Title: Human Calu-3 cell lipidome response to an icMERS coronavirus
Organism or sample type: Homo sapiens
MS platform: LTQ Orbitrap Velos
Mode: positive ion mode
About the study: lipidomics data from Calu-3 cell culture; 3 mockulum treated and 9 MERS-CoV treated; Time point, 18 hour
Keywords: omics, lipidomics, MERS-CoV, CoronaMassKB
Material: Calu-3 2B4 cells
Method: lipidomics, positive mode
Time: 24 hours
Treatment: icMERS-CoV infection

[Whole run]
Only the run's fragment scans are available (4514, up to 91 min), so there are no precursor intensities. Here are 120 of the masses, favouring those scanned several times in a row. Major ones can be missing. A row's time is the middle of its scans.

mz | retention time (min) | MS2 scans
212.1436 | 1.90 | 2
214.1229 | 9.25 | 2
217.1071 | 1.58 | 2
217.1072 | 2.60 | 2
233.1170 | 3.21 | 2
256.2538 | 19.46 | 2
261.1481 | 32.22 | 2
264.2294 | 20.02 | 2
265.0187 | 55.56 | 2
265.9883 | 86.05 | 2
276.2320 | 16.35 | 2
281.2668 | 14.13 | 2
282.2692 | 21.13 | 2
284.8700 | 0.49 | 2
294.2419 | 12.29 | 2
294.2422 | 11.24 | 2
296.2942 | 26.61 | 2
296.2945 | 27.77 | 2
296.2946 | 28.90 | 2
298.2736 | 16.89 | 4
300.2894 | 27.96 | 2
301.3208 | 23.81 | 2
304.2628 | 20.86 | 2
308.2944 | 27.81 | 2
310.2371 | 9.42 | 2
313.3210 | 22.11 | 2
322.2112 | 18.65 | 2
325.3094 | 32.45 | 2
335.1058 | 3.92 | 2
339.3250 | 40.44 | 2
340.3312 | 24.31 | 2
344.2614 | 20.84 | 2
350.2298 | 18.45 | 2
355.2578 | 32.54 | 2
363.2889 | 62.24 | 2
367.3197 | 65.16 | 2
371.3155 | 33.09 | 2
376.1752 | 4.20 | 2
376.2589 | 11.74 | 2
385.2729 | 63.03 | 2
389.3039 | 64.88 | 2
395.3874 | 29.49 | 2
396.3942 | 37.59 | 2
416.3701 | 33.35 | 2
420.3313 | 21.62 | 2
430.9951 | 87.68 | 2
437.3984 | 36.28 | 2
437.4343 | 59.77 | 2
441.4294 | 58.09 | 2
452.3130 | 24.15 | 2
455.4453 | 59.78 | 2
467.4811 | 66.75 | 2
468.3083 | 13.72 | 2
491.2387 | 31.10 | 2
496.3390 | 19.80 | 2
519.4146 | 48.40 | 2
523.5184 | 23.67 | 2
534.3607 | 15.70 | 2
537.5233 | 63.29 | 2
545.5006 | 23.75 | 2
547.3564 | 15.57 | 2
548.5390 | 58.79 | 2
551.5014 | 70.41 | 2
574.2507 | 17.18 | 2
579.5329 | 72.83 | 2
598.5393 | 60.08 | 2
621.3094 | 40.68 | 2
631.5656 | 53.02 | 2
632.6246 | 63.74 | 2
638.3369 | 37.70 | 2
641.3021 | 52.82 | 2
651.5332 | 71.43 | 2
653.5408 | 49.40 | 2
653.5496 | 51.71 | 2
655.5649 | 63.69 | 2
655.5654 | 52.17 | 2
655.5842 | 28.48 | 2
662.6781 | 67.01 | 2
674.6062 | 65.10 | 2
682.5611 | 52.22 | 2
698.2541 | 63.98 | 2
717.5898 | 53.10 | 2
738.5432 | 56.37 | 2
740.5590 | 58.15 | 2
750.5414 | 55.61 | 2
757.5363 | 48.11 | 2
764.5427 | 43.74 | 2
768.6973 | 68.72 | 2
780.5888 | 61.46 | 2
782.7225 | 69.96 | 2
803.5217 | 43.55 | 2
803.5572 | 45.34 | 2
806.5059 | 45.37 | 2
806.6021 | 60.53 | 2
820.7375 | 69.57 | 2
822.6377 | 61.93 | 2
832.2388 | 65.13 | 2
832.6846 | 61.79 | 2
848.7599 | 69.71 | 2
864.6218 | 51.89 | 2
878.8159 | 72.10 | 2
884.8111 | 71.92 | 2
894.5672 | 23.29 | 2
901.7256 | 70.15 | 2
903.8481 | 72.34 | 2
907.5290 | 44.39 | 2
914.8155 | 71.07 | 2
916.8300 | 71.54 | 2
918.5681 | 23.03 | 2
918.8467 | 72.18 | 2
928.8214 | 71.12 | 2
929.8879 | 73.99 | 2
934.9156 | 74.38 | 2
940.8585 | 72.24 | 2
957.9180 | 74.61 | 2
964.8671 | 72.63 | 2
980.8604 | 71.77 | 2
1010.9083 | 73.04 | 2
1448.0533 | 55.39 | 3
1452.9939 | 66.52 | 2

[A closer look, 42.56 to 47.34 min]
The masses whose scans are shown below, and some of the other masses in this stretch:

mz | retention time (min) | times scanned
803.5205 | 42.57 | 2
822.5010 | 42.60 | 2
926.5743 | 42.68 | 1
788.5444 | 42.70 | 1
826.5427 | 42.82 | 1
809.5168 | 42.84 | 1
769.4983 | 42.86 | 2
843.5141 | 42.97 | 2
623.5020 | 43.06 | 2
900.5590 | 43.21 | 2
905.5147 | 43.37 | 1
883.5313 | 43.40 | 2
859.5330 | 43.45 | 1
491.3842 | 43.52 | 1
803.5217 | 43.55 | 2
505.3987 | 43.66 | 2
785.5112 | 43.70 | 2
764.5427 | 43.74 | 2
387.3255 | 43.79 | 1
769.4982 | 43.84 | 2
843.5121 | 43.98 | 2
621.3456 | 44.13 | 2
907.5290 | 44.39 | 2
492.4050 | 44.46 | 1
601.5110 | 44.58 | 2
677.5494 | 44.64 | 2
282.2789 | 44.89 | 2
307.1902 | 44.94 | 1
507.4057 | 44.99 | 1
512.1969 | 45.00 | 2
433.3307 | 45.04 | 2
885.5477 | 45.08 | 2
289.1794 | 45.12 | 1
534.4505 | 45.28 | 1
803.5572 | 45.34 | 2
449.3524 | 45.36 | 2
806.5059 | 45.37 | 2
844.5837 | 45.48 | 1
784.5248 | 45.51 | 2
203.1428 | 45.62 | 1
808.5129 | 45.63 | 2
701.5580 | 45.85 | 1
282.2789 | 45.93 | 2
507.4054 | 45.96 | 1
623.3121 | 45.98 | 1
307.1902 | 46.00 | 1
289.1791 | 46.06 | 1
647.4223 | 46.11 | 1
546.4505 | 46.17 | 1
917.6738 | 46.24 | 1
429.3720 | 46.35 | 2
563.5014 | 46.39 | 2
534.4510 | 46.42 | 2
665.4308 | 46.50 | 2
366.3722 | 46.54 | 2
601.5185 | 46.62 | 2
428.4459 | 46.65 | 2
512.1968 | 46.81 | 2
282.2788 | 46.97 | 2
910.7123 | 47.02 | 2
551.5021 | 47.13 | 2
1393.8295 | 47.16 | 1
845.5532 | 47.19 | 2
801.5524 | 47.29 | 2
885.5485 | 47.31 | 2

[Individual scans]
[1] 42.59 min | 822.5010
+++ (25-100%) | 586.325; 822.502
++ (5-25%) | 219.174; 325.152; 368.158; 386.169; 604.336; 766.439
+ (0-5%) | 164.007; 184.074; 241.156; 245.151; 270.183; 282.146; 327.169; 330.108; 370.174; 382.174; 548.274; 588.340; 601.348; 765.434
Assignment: Likely formula C48H69N3O7 ([M+Na]+, ion C48H69N3NaO7+).
Annotated peaks: 822.502: C48H69N3NaO7+ precursor; 766.439: C44H61N3NaO7+ (loss of C4H8); 601.348: C36H50NaO6+; 386.169: C18H25N3NaO5+; 382.174: C19H25N3NaO4+; 370.174: C18H25N3NaO4+; 368.158: C18H23N3NaO4+; 325.152: C17H22N2NaO3+; 282.146: C16H21NNaO2+; 270.183: C16H25NNaO+; 245.151: C14H22NaO2+; 241.156: C15H22NaO+; 219.174: C15H23O+; 164.007: C4H3N3NaO3+
Ranked candidates for C48H69N3O7 [M+Na]+: CC(C)(C)c1cc(Cn2c(=O)n(Cc3cc(C(C)(C)C)c(O)c(C(C)(C)C)c3)c(=O)n(Cc3cc(C(C)(C)C)c(O)c(C(C)(C)CO)c3)c2=O)cc(C(C)(C)C)c1O (in silico): 0.07; CC(C)(C)c1cc(Cn2c(=O)n(Cc3cc(C(C)(C)C)c(O)c(C(C)(C)C)c3)c(=O)n(C(O)c3cc(C(C)(C)C)c(O)c(C(C)(C)C)c3)c2=O)cc(C(C)(C)C)c1O (in silico): 0.04; CC(C)(C)c1cc(Cn2c(=O)n(Cc3cc(C(C)(C)C)c(O)c(C(C)(C)C)c3)c(=O)n(Cc3cc(C(C)(C)C)c(O)c(C(C)(C)C)c3O)c2=O)cc(C(C)(C)C)c1O (in silico): 0.04; something else: 0.85

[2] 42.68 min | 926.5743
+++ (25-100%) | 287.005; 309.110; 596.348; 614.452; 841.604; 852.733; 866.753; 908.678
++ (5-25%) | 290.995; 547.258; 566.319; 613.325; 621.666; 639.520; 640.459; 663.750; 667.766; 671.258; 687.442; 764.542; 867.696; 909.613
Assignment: Ion formula probably C49H85NO13P+.

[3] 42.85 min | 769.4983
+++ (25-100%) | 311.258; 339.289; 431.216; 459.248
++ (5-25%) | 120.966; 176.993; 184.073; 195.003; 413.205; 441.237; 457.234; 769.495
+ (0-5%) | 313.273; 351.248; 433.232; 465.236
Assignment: Ion formula probably C40H75NaO10P+. Class: Glycerophospholipids.
Annotated peaks: 769.495: C40H75NaO10P+ precursor; 459.248: C21H41NaO7P+; 441.237: C21H39NaO6P+; 433.232: C19H39NaO7P+; 431.216: C19H37NaO7P+; 413.205: C19H35NaO6P+; 339.289: C21H39O3+; 311.258: C19H35O3+; 195.003: C3H9NaO6P+; 176.993: C3H7NaO5P+

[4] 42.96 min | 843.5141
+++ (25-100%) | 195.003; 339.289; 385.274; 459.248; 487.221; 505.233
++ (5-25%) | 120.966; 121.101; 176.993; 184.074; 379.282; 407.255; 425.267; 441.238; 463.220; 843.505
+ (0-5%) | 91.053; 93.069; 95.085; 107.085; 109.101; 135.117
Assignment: Ion formula probably C46H77NaO10P+.
Annotated peaks: 843.505: C46H77NaO10P+ precursor; 487.221: C25H37NaO6P+; 385.274: C25H37O3+; 379.282: C21H40NaO4+; 339.289: C21H39O3+; 195.003: C3H9NaO6P+; 176.993: C3H7NaO5P+; 121.101: C9H13+; 107.085: C8H11+; 95.085: C7H11+; 93.069: C7H9+

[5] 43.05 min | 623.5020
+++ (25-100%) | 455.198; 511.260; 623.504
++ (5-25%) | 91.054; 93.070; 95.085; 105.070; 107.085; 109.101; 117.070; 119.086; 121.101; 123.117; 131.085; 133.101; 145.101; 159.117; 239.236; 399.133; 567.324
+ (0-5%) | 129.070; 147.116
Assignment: Ion formula probably C41H67O4+. A better scan would help confirm this. Much of the strong signal is not assigned to this ion.

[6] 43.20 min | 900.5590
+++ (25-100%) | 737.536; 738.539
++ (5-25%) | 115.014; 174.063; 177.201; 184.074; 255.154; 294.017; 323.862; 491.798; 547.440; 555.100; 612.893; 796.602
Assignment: Ion formula probably C47H83NO13P+. This ion alone may not settle the call.
Annotated peaks: 547.440: C37H57NO2+•; 184.074: C5H15NO4P+

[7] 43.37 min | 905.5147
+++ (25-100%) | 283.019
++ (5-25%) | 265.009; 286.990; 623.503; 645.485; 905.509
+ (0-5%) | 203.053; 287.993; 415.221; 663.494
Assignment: [M+Na]+ of PI 38:6, C47H79O13P.
Annotated peaks: 905.509: C47H79NaO13P+ precursor; 283.019: C6H13NaO9P+; 265.009: C6H11NaO8P+

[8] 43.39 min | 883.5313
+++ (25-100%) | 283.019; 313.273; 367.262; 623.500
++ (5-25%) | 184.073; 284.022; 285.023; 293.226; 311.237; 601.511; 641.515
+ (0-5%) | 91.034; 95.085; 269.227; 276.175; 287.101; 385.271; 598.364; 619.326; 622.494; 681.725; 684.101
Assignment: Appears at about the same time as scan 7, and the two masses fit one molecule, C47H79O13P, as [M+Na]+ there and [M+H]+ here. The ion is then C47H80O13P+.

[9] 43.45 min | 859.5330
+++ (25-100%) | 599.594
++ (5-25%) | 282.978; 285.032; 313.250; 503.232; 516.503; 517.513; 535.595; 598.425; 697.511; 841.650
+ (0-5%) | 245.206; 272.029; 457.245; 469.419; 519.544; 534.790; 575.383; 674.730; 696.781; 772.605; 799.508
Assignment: Ion formula probably C45H80O13P+. A better scan would help confirm this. Much of the strong signal is not assigned to this ion.

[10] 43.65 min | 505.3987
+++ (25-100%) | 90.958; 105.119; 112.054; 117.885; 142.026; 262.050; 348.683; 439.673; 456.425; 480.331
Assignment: Composition C30H53N2O4+; not identified further. A better scan would help confirm this.

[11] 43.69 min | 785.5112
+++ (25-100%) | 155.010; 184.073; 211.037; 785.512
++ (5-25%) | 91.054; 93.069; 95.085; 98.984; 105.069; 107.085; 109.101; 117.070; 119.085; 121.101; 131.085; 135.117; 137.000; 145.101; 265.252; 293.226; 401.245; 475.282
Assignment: By mass alone: 145.101 C11H13+, 135.117 C10H15+, 131.085 C10H11+, 121.101 C9H13+, 119.085 C9H11+, 117.070 C9H9+, 109.101 C8H13+, 107.085 C8H11+, 105.069 C8H9+, 95.085 C7H11+, 93.069 C7H9+, 91.054 C7H7+. No confident formula. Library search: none.

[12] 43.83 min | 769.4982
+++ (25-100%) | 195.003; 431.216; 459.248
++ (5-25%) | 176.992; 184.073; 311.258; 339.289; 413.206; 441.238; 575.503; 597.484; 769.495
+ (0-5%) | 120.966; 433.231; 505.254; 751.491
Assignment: Ion formula probably C40H75NaO10P+.
Annotated peaks: 769.495: C40H75NaO10P+ precursor; 459.248: C21H41NaO7P+; 431.216: C19H37NaO7P+; 413.206: C19H35NaO6P+; 339.289: C21H39O3+; 311.258: C19H35O3+; 195.003: C3H9NaO6P+; 176.992: C3H7NaO5P+

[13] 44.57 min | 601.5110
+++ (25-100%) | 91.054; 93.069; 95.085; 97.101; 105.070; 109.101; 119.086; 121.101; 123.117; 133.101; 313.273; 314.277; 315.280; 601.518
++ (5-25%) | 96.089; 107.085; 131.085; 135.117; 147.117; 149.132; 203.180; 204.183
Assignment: By mass alone: 149.132 C11H17+, 147.117 C11H15+, 135.117 C10H15+, 133.101 C10H13+, 131.085 C10H11+, 123.117 C9H15+, 121.101 C9H13+, 119.086 C9H11+, 109.101 C8H13+, 107.085 C8H11+, 105.070 C8H9+, 97.101 C7H13+, 95.085 C7H11+, 93.069 C7H9+, 91.054 C7H7+. Often a marker: 91.054 (benzyl or tropylium); isomers are possible. No confident formula. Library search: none.

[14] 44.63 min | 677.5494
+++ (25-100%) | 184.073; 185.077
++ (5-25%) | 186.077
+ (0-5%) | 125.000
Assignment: Reads as inorganic or metal-containing ion. A better scan would help confirm this.

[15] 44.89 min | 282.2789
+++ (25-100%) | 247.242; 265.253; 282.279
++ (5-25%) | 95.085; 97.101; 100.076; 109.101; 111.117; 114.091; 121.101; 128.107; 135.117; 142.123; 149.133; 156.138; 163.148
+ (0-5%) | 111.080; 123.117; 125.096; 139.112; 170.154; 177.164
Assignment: Tentatively the lipid FA 18:1 amide (C18H35NO, [M+H]+).
Annotated peaks: 282.279: C18H36NO+ precursor; 265.253: C18H33O+ (loss of NH3); 247.242: C18H31+ (loss of H2O + NH3); 170.154: C10H20NO+ (loss of C8H16); 156.138: C9H18NO+ (loss of C9H18); 149.133: C11H17+; 142.123: C8H16NO+ (loss of C10H20); 139.112: C9H15O+ (loss of C9H21N); 135.117: C10H15+; 128.107: C7H14NO+ (loss of C11H22); 125.096: C8H13O+ (loss of C10H23N); 123.117: C9H15+ (loss of C9H21NO); 121.101: C9H13+; 114.091: C6H12NO+ (loss of C12H24); 111.117: C8H15+ (loss of C10H21NO); 111.080: C7H11O+ (loss of C11H25N); 109.101: C8H13+ (loss of C10H23NO); 100.076: C5H10NO+ (loss of C13H26); 97.101: C7H13+ (loss of C11H23NO); 95.085: C7H11+ (loss of C11H25NO)

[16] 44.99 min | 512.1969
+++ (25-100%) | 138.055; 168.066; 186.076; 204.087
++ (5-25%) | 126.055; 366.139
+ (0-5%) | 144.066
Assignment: Tentatively globo-H, CC(=O)NC1C(O)OC(CO)C(O)C1OC1OC(CO)C(O)C(O)C1OC1OC(C)C(O)C(O)C1O or a related isomer (C20H35NO15, [M+H-H2O]+). Class: Organooxygen compounds.
Annotated peaks: 366.139: C14H24NO10+ (loss of C6H10O4); 204.087: C8H14NO5+; 186.076: C8H12NO4+; 168.066: C8H10NO3+; 144.066: C6H10NO3+; 138.055: C7H8NO2+; 126.055: C6H8NO2+
Ranked candidates for C20H35NO15 [M+H-H2O]+: globo-H, CC(=O)NC1C(O)OC(CO)C(O)C1OC1OC(CO)C(O)C(O)C1OC1OC(C)C(O)C(O)C1O: 0.31; Glycan Le-X Trisaccharide, CC(=O)NC1C(O)OC(CO)C(OC2OC(CO)C(O)C(O)C2O)C1OC1OC(C)C(O)C(O)C1O: 0.08; Glycan Le-A Trisaccharide, CC(=O)NC1C(O)OC(CO)C(OC2OC(C)C(O)C(O)C2O)C1OC1OC(CO)C(O)C(O)C1O: 0.06; something else: 0.55

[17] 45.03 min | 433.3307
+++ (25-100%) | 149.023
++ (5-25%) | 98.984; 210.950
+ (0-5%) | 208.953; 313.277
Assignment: Ion formula probably C27H45O4+.
Annotated peaks: 149.023: C8H5O3+
Ranked candidates for C27H44O4 [M+H]+: 2-O-decyl 1-O-nonyl benzene-1,2-dicarboxylate, CCCCCCCCCCOC(=O)c1ccccc1C(=O)OCCCCCCCCC: 0.16; something else: 0.84

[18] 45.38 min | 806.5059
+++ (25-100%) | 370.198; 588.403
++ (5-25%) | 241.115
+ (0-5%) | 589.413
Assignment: Likely formula C48H69N3O6 ([M+Na]+, ion C48H69N3NaO6+). Class: Benzene and substituted derivatives. A better scan would help confirm this.
Annotated peaks: 241.115: C9H18N2NaO4+

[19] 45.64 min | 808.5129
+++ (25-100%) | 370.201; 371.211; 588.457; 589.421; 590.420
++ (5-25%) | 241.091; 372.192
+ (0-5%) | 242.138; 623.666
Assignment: Ion formula probably C48H69N3NaO6+. The selected precursor is its M+2 isotope peak.

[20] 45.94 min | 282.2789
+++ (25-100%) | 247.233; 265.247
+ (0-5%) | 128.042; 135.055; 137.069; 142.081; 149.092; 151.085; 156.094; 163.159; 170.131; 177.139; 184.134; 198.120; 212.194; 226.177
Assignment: Ion formula probably C18H36NO+. Much of the strong signal is not assigned to this ion.

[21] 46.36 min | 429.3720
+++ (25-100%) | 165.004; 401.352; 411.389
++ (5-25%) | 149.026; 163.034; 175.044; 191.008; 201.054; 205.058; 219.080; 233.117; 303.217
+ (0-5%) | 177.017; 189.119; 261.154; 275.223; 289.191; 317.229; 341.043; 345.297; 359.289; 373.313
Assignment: Composition C29H49O2+; not identified further. A better scan would help confirm this. Much of the strong signal is not assigned to this ion.

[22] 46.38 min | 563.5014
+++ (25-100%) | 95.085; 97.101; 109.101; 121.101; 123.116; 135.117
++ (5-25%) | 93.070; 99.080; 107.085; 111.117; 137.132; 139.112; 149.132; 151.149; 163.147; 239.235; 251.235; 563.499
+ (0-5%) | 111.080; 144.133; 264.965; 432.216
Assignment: Ion formula probably C36H67O4+.
Annotated peaks: 563.499: C36H67O4+ precursor; 163.147: C12H19+; 151.149: C11H19+; 149.132: C11H17+; 139.112: C9H15O+; 137.132: C10H17+; 135.117: C10H15+; 123.116: C9H15+; 121.101: C9H13+; 111.117: C8H15+; 111.080: C7H11O+; 109.101: C8H13+; 107.085: C8H11+; 99.080: C6H11O+; 97.101: C7H13+; 95.085: C7H11+; 93.070: C7H9+

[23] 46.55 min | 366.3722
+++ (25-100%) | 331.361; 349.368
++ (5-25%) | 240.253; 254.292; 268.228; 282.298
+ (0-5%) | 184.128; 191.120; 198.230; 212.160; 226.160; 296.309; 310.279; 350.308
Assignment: Composition C24H48NO+; not identified further. A better scan would help confirm this.

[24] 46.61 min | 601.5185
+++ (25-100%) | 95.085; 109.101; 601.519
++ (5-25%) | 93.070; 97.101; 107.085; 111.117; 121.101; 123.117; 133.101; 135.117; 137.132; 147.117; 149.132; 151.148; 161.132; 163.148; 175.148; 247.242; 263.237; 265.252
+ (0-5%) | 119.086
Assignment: Likely formula C39H70O5 ([M+H-H2O]+, ion C39H69O4+).
Annotated peaks: 601.519: C39H69O4+ precursor; 265.252: C18H33O+; 263.237: C18H31O+; 247.242: C18H31+; 175.148: C13H19+; 163.148: C12H19+; 161.132: C12H17+; 151.148: C11H19+; 149.132: C11H17+; 147.117: C11H15+; 137.132: C10H17+; 135.117: C10H15+; 133.101: C10H13+; 123.117: C9H15+; 121.101: C9H13+; 119.086: C9H11+; 111.117: C8H15+; 109.101: C8H13+; 107.085: C8H11+; 97.101: C7H13+; 95.085: C7H11+; 93.070: C7H9+

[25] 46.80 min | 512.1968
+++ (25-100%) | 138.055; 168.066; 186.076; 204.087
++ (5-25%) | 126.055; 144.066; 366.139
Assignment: Tentatively globo-H, CC(=O)NC1C(O)OC(CO)C(O)C1OC1OC(CO)C(O)C(O)C1OC1OC(C)C(O)C(O)C1O or a related isomer (C20H35NO15, [M+H-H2O]+).
Annotated peaks: 366.139: C14H24NO10+ (loss of C6H10O4); 204.087: C8H14NO5+; 186.076: C8H12NO4+; 168.066: C8H10NO3+; 144.066: C6H10NO3+; 138.055: C7H8NO2+; 126.055: C6H8NO2+
Ranked candidates for C20H35NO15 [M+H-H2O]+: globo-H, CC(=O)NC1C(O)OC(CO)C(O)C1OC1OC(CO)C(O)C(O)C1OC1OC(C)C(O)C(O)C1O: 0.31; Glycan Le-X Trisaccharide, CC(=O)NC1C(O)OC(CO)C(OC2OC(CO)C(O)C(O)C2O)C1OC1OC(C)C(O)C(O)C1O: 0.08; Glycan Le-A Trisaccharide, CC(=O)NC1C(O)OC(CO)C(OC2OC(C)C(O)C(O)C2O)C1OC1OC(CO)C(O)C(O)C1O: 0.06; something else: 0.55

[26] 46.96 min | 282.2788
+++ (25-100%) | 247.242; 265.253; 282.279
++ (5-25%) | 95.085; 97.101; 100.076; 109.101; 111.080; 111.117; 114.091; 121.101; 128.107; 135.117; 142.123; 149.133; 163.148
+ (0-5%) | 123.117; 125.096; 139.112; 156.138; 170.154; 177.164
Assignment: Tentatively the lipid FA 18:1 amide (C18H35NO, [M+H]+).
Annotated peaks: 282.279: C18H36NO+ precursor; 265.253: C18H33O+ (loss of NH3); 247.242: C18H31+ (loss of H2O + NH3); 170.154: C10H20NO+ (loss of C8H16); 156.138: C9H18NO+ (loss of C9H18); 149.133: C11H17+; 142.123: C8H16NO+ (loss of C10H20); 139.112: C9H15O+ (loss of C9H21N); 135.117: C10H15+; 128.107: C7H14NO+ (loss of C11H22); 125.096: C8H13O+ (loss of C10H23N); 123.117: C9H15+ (loss of C9H21NO); 121.101: C9H13+; 114.091: C6H12NO+ (loss of C12H24); 111.117: C8H15+ (loss of C10H21NO); 111.080: C7H11O+ (loss of C11H25N); 109.101: C8H13+ (loss of C10H23NO); 100.076: C5H10NO+ (loss of C13H26); 97.101: C7H13+ (loss of C11H23NO); 95.085: C7H11+ (loss of C11H25NO)

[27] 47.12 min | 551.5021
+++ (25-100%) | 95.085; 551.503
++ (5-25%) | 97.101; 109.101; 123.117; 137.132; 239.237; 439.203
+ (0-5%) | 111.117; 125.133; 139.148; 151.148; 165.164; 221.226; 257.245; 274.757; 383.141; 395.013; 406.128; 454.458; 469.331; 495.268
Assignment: Composition C35H67O4+; not identified further. Class: Glycerolipids.
Annotated peaks: 551.503: C35H67O4+ precursor; 239.237: C16H31O+; 221.226: C16H29+; 165.164: C12H21+; 151.148: C11H19+; 137.132: C10H17+; 125.133: C9H17+; 123.117: C9H15+; 111.117: C8H15+; 109.101: C8H13+; 97.101: C7H13+; 95.085: C7H11+

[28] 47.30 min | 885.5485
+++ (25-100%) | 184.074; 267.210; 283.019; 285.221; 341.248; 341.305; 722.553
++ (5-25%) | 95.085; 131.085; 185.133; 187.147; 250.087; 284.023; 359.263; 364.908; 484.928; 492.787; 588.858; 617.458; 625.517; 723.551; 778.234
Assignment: By mass alone: 131.085 C10H11+, 95.085 C7H11+. No confident formula. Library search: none.

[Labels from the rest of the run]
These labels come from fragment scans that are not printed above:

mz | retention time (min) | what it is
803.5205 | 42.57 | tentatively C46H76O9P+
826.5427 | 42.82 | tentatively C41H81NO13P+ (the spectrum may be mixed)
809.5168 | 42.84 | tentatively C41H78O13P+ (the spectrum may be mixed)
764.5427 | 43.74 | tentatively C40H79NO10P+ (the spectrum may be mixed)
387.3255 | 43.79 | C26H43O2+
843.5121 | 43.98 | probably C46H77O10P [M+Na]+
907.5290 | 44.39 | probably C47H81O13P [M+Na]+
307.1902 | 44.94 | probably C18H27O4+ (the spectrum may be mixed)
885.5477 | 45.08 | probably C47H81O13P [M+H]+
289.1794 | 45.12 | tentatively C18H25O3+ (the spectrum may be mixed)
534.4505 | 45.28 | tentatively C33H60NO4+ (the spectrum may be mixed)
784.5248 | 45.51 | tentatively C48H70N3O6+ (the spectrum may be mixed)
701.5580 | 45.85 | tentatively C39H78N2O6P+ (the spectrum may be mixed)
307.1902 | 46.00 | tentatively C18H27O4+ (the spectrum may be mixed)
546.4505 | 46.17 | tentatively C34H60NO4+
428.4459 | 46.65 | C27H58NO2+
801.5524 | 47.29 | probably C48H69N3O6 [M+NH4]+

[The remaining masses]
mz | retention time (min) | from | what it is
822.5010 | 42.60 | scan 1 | probably C48H69N3O7 [M+Na]+
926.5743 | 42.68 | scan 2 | tentatively C49H85NO13P+
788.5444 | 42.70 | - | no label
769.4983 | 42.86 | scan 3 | tentatively C40H75NaO10P+
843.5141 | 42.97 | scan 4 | tentatively C46H77NaO10P+
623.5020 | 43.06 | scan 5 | tentatively C41H67O4+ (the spectrum may be mixed)
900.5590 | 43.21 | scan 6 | tentatively C47H83NO13P+
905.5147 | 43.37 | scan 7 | PI 38:6, C47H79O13P [M+Na]+
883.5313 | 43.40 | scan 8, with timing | probably [M+H]+ of the molecule that gives 905.5147 (PI 38:6)
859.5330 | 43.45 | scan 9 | tentatively C45H80O13P+ (the spectrum may be mixed)
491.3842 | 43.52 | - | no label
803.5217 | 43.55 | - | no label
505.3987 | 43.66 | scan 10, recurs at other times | probably C30H53N2O4+ (perhaps background, or a peak's tail)
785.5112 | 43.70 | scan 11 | no label
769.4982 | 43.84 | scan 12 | tentatively C40H75NaO10P+
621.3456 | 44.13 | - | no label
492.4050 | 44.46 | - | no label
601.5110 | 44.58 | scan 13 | no label
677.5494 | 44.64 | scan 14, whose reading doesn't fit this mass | no label
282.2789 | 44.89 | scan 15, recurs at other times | tentatively FA 18:1 amide, C18H35NO [M+H]+, usually a lab contaminant (perhaps background, or a peak's tail)
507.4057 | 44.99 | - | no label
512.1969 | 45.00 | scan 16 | tentatively globo-H or an isomer, C20H35NO15 [M+H-H2O]+
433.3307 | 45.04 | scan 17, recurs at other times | tentatively C27H45O4+ (perhaps background, or a peak's tail)
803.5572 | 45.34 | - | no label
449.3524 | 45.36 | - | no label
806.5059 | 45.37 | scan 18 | probably C48H69N3O6 [M+Na]+
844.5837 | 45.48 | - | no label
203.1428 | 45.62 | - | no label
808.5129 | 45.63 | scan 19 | perhaps an isotope peak of C48H69N3NaO6+
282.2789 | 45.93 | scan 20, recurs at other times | tentatively C18H36NO+ (the spectrum may be mixed) (perhaps background, or a peak's tail)
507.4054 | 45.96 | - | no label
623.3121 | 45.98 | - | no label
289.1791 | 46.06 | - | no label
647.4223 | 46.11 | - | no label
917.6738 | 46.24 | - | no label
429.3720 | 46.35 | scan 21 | probably C29H49O2+ (the spectrum may be mixed)
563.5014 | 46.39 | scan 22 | tentatively C36H67O4+
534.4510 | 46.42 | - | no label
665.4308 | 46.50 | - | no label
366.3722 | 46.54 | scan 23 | probably C24H48NO+
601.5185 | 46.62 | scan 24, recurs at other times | probably C39H70O5 [M+H-H2O]+ (perhaps background, or a peak's tail)
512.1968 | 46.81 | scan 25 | tentatively globo-H or an isomer, C20H35NO15 [M+H-H2O]+
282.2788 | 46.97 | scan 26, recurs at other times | tentatively FA 18:1 amide, C18H35NO [M+H]+, usually a lab contaminant (perhaps background, or a peak's tail)
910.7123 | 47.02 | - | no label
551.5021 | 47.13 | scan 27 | C35H67O4+
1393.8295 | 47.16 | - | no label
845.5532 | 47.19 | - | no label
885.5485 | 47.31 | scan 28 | no label

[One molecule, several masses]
- At 43.37 min, 2 masses probably come from one molecule, PI 38:6 (C47H79O13P): 905.5147 [M+Na]+ and 883.5313 [M+H]+.